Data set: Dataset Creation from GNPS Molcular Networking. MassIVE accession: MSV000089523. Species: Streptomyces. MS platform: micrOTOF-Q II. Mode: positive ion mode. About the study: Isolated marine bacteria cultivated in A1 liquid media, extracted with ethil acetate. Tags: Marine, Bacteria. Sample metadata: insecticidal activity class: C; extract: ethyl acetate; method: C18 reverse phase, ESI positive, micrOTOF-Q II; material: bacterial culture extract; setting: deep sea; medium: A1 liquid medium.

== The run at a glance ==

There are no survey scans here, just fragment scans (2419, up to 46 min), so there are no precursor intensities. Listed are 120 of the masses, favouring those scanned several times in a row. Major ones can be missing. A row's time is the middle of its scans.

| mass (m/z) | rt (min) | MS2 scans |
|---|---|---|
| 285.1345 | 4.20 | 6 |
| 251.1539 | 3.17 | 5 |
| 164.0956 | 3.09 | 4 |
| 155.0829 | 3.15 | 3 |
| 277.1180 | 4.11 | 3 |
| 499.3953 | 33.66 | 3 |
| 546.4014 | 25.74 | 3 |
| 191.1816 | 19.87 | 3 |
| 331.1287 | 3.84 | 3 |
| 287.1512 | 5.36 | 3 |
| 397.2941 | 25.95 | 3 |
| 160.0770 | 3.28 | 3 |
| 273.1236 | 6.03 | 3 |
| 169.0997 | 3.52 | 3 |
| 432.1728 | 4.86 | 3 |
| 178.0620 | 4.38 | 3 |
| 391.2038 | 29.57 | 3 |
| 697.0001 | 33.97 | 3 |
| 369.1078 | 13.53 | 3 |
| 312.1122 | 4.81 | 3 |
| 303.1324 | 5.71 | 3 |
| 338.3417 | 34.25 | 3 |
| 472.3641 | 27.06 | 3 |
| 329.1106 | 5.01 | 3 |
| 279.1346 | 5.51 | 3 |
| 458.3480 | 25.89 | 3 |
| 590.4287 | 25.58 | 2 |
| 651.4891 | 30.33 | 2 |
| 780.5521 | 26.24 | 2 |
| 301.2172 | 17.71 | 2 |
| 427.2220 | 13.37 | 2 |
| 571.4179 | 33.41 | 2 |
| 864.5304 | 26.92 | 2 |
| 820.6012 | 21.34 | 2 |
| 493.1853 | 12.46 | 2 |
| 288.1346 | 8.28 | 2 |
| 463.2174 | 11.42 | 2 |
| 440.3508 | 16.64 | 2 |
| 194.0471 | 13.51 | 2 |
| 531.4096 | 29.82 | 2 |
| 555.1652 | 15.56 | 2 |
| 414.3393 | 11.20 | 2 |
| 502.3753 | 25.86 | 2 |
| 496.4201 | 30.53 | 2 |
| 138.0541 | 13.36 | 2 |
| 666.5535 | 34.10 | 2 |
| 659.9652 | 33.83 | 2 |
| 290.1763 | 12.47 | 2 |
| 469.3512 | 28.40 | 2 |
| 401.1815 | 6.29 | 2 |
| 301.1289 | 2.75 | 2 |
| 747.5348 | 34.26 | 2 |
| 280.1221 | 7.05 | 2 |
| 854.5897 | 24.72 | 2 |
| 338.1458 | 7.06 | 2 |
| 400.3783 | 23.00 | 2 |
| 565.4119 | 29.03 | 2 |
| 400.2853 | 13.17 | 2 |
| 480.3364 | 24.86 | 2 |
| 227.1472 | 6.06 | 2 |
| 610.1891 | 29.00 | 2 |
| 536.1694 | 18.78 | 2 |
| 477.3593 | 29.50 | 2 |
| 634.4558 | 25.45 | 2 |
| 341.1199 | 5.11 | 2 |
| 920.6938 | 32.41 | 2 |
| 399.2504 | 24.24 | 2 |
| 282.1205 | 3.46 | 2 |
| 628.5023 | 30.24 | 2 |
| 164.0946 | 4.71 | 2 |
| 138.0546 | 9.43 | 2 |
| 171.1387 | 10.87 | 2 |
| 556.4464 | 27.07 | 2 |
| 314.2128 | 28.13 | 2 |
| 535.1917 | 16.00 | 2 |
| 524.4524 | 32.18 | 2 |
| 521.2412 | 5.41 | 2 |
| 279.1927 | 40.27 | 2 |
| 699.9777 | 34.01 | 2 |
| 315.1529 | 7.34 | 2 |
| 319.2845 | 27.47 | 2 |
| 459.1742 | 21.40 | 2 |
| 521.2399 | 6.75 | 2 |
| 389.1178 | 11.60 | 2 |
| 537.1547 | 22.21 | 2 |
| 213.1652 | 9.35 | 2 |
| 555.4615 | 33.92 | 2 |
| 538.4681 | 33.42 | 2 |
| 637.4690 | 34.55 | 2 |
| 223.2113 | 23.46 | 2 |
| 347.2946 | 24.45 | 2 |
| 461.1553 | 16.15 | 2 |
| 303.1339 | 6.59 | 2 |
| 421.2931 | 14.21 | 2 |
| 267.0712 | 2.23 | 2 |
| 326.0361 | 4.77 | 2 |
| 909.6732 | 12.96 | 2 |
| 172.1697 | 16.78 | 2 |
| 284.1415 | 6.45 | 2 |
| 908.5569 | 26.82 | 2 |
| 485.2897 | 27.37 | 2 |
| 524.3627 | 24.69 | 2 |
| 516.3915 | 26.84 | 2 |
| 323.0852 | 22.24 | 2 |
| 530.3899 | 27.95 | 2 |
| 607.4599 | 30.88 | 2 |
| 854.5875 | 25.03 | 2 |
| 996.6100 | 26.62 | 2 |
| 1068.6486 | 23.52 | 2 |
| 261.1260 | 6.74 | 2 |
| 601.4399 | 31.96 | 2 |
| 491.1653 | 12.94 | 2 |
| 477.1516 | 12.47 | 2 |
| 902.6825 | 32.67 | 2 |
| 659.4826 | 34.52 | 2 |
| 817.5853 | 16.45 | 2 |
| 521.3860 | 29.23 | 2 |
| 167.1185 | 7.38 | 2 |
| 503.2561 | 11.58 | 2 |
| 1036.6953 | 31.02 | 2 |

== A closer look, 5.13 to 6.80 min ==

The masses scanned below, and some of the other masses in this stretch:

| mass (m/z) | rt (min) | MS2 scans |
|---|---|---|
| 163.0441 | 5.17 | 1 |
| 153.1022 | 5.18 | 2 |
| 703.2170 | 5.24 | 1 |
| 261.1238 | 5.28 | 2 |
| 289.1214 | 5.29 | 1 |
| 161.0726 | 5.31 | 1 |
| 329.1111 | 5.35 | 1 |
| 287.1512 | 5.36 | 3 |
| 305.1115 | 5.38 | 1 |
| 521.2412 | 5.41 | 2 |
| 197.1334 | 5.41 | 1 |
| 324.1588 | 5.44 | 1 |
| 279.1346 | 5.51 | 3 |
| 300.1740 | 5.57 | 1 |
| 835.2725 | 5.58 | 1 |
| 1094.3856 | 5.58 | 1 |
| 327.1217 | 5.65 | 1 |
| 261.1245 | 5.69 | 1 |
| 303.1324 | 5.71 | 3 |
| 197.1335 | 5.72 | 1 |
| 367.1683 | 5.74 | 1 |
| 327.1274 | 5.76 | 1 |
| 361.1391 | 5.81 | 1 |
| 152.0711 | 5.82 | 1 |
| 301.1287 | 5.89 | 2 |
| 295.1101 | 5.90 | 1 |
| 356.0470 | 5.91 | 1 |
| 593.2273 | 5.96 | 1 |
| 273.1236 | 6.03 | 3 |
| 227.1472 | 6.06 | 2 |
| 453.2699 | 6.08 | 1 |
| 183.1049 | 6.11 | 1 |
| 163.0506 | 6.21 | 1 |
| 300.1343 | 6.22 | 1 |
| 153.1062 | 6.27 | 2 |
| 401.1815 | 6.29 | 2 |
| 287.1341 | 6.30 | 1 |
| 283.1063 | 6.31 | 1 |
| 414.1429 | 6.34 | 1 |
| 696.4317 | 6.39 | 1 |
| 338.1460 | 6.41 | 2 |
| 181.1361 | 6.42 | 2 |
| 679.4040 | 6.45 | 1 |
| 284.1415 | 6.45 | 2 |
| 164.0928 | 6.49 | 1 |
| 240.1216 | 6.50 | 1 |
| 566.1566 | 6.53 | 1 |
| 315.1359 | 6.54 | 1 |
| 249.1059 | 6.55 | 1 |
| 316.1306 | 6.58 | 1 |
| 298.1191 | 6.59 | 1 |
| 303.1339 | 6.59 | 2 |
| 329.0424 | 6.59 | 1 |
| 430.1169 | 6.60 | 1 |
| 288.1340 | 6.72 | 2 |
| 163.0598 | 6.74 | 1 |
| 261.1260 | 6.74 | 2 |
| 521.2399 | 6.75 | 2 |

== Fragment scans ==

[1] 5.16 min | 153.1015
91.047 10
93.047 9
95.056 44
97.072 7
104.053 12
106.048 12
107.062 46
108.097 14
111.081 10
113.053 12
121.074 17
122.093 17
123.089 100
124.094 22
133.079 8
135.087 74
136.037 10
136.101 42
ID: Ion formula probably C8H13N2O+.

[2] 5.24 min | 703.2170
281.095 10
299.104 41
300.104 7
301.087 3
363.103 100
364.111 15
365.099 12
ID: Ranked ion formulas (unconfirmed): C41H35O11+, score 0.19.

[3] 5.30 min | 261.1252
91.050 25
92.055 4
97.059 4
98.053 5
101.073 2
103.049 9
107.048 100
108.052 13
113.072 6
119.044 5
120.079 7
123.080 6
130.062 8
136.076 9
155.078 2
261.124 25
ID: [M+H]+ of C14H16N2O3: cyclo(tyrosyl-prolyl), O=C1NC(Cc2ccc(O)cc2)C(=O)N2CCCC12, or an isomer much like it. Confidence 0.97. Class: Carboxylic acids and derivatives.
Peak formulas, by exact mass:
91.050: C2H7N2O2+
103.049: C3H7N2O2+
107.048: C7H7O+
113.072: C5H9N2O+
119.044: C3H7N2O3+
120.079: C8H10N+
123.080: C8H11O+
136.076: C8H10NO+
261.124: C14H17N2O3+ (precursor)

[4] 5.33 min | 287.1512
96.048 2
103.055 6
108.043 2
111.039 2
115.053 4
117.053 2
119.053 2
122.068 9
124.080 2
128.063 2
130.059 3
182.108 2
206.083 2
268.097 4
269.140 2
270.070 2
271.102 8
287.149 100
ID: Losses from the precursor: H2O to 269.140.

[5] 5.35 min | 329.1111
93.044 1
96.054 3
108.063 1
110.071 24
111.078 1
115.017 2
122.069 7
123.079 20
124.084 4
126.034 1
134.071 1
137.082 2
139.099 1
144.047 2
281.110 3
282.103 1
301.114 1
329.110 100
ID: Ion formula probably C15H18N2NaO5+. Another ion of the same compound would help confirm this. Confidence 0.76.
Peak formulas, by exact mass:
301.114: C14H18N2NaO4+ (CO lost)
329.110: C15H18N2NaO5+ (precursor)

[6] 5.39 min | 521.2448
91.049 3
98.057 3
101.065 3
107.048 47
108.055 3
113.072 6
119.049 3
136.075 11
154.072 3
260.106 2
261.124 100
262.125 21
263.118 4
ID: The ion is C28H33N4O6+. Confidence 0.99. Class: Carboxylic acids and derivatives.
Peak formulas, by exact mass:
107.048: C7H7O+
136.075: C8H10NO+

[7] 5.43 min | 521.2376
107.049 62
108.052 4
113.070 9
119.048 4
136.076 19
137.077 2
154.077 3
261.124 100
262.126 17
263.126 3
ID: The ion is C28H33N4O6+. Confidence 1.00. Class: Carboxylic acids and derivatives.
Peak formulas, by exact mass:
107.049: C7H7O+
113.070: C5H9N2O+
119.048: C8H7O+
136.076: C8H10NO+

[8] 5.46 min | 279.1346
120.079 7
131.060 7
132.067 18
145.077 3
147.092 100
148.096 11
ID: Likely alpha-ribazole, Cc1cc2ncn(C3OC(CO)C(O)C3O)c2cc1C (C14H18N2O4, [M+H]+). Confidence 0.81. Class: Nucleoside and nucleotide analogues.
Peak formulas, by exact mass:
120.079: C8H10N+
131.060: C8H7N2+
132.067: C5H10NO3+
147.092: C9H11N2+ (*n1cnc2cc(C)c(C)cc21)
Chance of each structure for C14H18N2O4 [M+H]+:
alpha-ribazole, Cc1cc2ncn(C3OC(CO)C(O)C3O)c2cc1C 81%
other 19%

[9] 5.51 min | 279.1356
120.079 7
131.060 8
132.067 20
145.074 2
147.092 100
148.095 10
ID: Likely alpha-ribazole, Cc1cc2ncn(C3OC(CO)C(O)C3O)c2cc1C (C14H18N2O4, [M+H]+). Confidence 0.81. Class: Nucleoside and nucleotide analogues.
Peak formulas, by exact mass:
120.079: C8H10N+
131.060: C8H7N2+
147.092: C9H11N2+ (*n1cnc2cc(C)c(C)cc21)
Chance of each structure for C14H18N2O4 [M+H]+:
alpha-ribazole, Cc1cc2ncn(C3OC(CO)C(O)C3O)c2cc1C 81%
other 19%

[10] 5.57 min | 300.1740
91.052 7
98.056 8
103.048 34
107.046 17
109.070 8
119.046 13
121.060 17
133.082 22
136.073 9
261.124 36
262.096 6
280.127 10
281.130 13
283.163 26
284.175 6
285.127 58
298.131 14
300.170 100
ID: By mass alone: 103.048 C3H7N2O2+.

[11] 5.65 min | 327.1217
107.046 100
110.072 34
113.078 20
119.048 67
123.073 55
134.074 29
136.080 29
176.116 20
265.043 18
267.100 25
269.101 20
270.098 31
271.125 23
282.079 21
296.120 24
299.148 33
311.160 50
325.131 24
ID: Losses from the precursor: C2H4O2 to 267.100.

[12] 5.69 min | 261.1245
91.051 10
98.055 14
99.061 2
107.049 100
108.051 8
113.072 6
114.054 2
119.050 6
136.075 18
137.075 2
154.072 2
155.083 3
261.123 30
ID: C14H16N2O3, [M+H]+: cyclo(tyrosyl-prolyl) or an isomer (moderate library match). Oc1ccc(CC2N=C(O)C3CCCN3C2=O)cc1. Compound class: Organic acids and derivatives > Carboxylic acids and derivatives.
Peak formulas, by exact mass:
91.051: C2H7N2O2+
107.049: C7H7O+
113.072: C5H9N2O+
114.054: C5H8NO2+
119.050: C8H7O+
136.075: C8H10NO+
155.083: C12H11+
261.123: C14H17N2O3+ (precursor)

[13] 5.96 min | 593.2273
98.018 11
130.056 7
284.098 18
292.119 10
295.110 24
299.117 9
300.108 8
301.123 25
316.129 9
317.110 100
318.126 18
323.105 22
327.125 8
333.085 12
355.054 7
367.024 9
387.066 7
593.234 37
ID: Ranked ion formulas (unconfirmed): C27H37N4O9S+, score 0.49.

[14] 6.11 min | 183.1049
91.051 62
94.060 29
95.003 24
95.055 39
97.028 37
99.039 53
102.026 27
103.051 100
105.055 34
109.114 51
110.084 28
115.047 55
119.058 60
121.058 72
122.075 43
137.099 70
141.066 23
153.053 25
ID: Losses from the precursor: CH2O2 to 137.099.

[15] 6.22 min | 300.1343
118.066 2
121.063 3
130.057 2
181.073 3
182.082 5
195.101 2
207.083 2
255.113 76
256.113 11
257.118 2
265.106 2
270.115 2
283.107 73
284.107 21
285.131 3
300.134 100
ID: Ion C16H18N3O3+, likely [M+H]+ of C16H17N3O3; structure open. Confidence 0.95.
Peak formulas, by exact mass:
255.113: C15H15N2O2+ (CH3NO lost)
283.107: C16H15N2O3+ (NH3 lost)

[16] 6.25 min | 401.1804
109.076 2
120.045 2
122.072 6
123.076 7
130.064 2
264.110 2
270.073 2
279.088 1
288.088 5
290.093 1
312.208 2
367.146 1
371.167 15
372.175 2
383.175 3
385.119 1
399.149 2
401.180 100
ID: Losses from the precursor: CH2O to 371.167. By mass alone: 109.076 C6H9N2+.

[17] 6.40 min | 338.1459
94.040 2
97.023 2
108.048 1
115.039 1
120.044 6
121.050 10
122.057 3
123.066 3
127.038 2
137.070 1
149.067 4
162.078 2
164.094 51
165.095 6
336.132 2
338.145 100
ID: Ion C14H20N5O5+, likely [M+H]+ of C14H19N5O5; structure open. Confidence 0.97. Class: Purine nucleosides.
Peak formulas, by exact mass:
120.044: C7H6NO+
338.145: C14H20N5O5+ (precursor)

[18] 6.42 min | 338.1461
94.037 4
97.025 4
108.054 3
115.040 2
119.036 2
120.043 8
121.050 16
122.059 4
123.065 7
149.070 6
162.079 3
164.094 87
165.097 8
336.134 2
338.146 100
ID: Ion C14H20N5O5+, likely [M+H]+ of C14H19N5O5; structure open. Confidence 0.97. Class: Purine nucleosides.
Peak formulas, by exact mass:
120.043: C7H6NO+
122.059: C7H8NO+
149.070: C8H9N2O+
338.146: C14H20N5O5+ (precursor)

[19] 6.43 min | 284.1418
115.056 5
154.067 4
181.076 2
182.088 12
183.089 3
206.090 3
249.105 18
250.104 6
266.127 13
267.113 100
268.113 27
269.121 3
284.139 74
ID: Reads as metal adduct ion. Confidence 0.69.

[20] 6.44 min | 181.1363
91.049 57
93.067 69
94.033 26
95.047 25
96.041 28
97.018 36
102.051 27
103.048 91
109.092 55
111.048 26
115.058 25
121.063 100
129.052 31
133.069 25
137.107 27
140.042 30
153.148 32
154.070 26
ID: Unknown.

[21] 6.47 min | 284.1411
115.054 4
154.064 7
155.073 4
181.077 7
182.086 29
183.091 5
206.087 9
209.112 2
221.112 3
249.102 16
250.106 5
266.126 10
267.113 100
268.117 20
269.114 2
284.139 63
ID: Ion C16H18N3O2+, likely [M+H]+ of C16H17N3O2; structure open. Confidence 0.99. Class: Harmala alkaloids.
Peak formulas, by exact mass:
154.064: C11H8N+
181.077: C12H9N2+
249.102: C16H13N2O+ (H2O + NH3 lost)
266.126: C16H16N3O+ (H2O lost)
267.113: C16H15N2O2+ (NH3 lost)
284.139: C16H18N3O2+ (precursor)
Chance of each structure for C16H17N3O2 [M+H]+:
NC(=O)C(CCO)Cc1nccc2c1[nH]c1ccccc12 (in silico) 16%
other 84%

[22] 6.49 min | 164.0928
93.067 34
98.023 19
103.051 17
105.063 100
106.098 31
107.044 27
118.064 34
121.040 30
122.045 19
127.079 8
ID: Losses from the precursor: C3H6 to 122.045. By mass alone: 106.098 C3H12N3O+.

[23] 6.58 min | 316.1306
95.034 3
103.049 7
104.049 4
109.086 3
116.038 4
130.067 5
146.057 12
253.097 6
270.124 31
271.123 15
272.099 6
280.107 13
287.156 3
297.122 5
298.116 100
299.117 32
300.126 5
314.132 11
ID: Ion C16H18N3O4+, likely [M+H]+ of C16H17N3O4; structure open. Confidence 0.91.
Peak formulas, by exact mass:
103.049: C3H7N2O2+
253.097: C15H13N2O2+ (CH5NO2 lost)
270.124: C15H16N3O2+ (CH2O2 lost)
272.099: C14H14N3O3+ (C2H4O lost)
280.107: C16H14N3O2+ (2 H2O lost)
298.116: C16H16N3O3+ (H2O lost)
Chance of each structure for C16H17N3O4 [M+H]+:
Asperochramide D, O=C1NC(CC2(O)C(=O)Nc3ccccc32)C(=O)N2CCCC12 19%
O=C1C2CCCN2C(=O)C2(O)CC3(O)c4ccccc4NC3N12 (in silico) 3%
O=C1C2C(O)C3(O)c4ccccc4NC3N2C(=O)C2CCCN12 (in silico) 3%
other 75%

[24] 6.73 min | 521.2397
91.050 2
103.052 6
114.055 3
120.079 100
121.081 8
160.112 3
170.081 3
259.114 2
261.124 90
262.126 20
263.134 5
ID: The ion is C28H33N4O6+. Confidence 0.98. Class: Carboxylic acids and derivatives.
Peak formulas, by exact mass:
103.052: C8H7+
120.079: C8H10N+
263.134: C9H19N4O5+

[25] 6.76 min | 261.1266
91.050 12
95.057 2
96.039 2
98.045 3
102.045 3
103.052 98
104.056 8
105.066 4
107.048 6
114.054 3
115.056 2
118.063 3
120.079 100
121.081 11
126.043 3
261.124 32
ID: Ion formula probably C14H17N2O3+. Confidence 0.79.
Peak formulas, by exact mass:
91.050: C2H7N2O2+
103.052: C8H7+
105.066: C3H9N2O2+
107.048: C7H7O+
120.079: C8H10N+
261.124: C14H17N2O3+ (precursor)

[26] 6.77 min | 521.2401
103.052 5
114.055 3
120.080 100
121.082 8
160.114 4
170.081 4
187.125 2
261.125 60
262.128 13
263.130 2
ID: The ion is C28H33N4O6+. Confidence 0.98. Class: Carboxylic acids and derivatives.
Peak formulas, by exact mass:
120.080: C8H10N+
170.081: C8H12NO3+

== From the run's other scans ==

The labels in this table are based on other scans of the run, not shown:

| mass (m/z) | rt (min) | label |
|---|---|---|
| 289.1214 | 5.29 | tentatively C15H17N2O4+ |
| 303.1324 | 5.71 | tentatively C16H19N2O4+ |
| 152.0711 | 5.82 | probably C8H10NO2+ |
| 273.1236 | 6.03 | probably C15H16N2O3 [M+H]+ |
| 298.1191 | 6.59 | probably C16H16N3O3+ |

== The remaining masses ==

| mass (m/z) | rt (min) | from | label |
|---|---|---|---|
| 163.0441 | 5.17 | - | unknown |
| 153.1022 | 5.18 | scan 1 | tentatively C8H13N2O+ |
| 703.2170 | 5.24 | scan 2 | unknown |
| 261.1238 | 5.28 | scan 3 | cyclo(tyrosyl-prolyl) or an isomer, C14H16N2O3 [M+H]+ |
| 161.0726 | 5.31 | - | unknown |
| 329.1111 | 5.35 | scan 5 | tentatively C15H18N2NaO5+ |
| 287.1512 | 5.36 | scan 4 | unknown |
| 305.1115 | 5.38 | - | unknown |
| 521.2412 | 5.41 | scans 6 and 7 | C28H33N4O6+ |
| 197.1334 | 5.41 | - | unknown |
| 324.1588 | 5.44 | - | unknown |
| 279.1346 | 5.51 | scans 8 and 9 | likely alpha-ribazole, C14H18N2O4 [M+H]+ |
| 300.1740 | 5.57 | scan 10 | unknown |
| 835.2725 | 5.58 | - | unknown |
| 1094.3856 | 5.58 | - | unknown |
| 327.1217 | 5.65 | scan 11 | unknown |
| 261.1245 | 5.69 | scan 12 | tentatively cyclo(tyrosyl-prolyl) or an isomer, C14H16N2O3 [M+H]+ |
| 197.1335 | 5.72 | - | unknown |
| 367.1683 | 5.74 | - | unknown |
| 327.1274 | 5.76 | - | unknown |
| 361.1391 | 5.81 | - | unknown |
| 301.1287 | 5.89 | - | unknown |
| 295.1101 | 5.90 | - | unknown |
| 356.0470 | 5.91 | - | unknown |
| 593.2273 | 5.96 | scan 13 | unknown |
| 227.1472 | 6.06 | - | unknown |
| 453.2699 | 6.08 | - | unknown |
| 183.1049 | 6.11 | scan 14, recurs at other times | unknown (perhaps background, or a peak's tail) |
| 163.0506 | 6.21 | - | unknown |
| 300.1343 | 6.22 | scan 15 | probably C16H17N3O3 [M+H]+ |
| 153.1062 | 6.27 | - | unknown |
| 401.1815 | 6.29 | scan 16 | unknown |
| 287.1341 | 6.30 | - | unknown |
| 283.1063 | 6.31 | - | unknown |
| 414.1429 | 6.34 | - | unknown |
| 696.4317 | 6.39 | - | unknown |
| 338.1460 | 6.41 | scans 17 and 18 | probably C14H19N5O5 [M+H]+ |
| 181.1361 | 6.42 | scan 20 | unknown |
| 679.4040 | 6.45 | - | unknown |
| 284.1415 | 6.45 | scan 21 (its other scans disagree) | probably C16H17N3O2 [M+H]+ |
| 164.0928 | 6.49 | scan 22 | unknown |
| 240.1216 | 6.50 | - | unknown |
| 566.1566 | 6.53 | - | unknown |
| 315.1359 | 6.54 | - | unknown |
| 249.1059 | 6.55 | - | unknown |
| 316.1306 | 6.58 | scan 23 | probably C16H17N3O4 [M+H]+ |
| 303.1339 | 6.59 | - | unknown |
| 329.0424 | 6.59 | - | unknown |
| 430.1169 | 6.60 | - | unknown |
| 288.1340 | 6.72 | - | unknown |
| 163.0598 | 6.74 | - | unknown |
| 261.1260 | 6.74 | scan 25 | tentatively C14H17N2O3+ |
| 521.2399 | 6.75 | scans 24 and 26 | C28H33N4O6+ |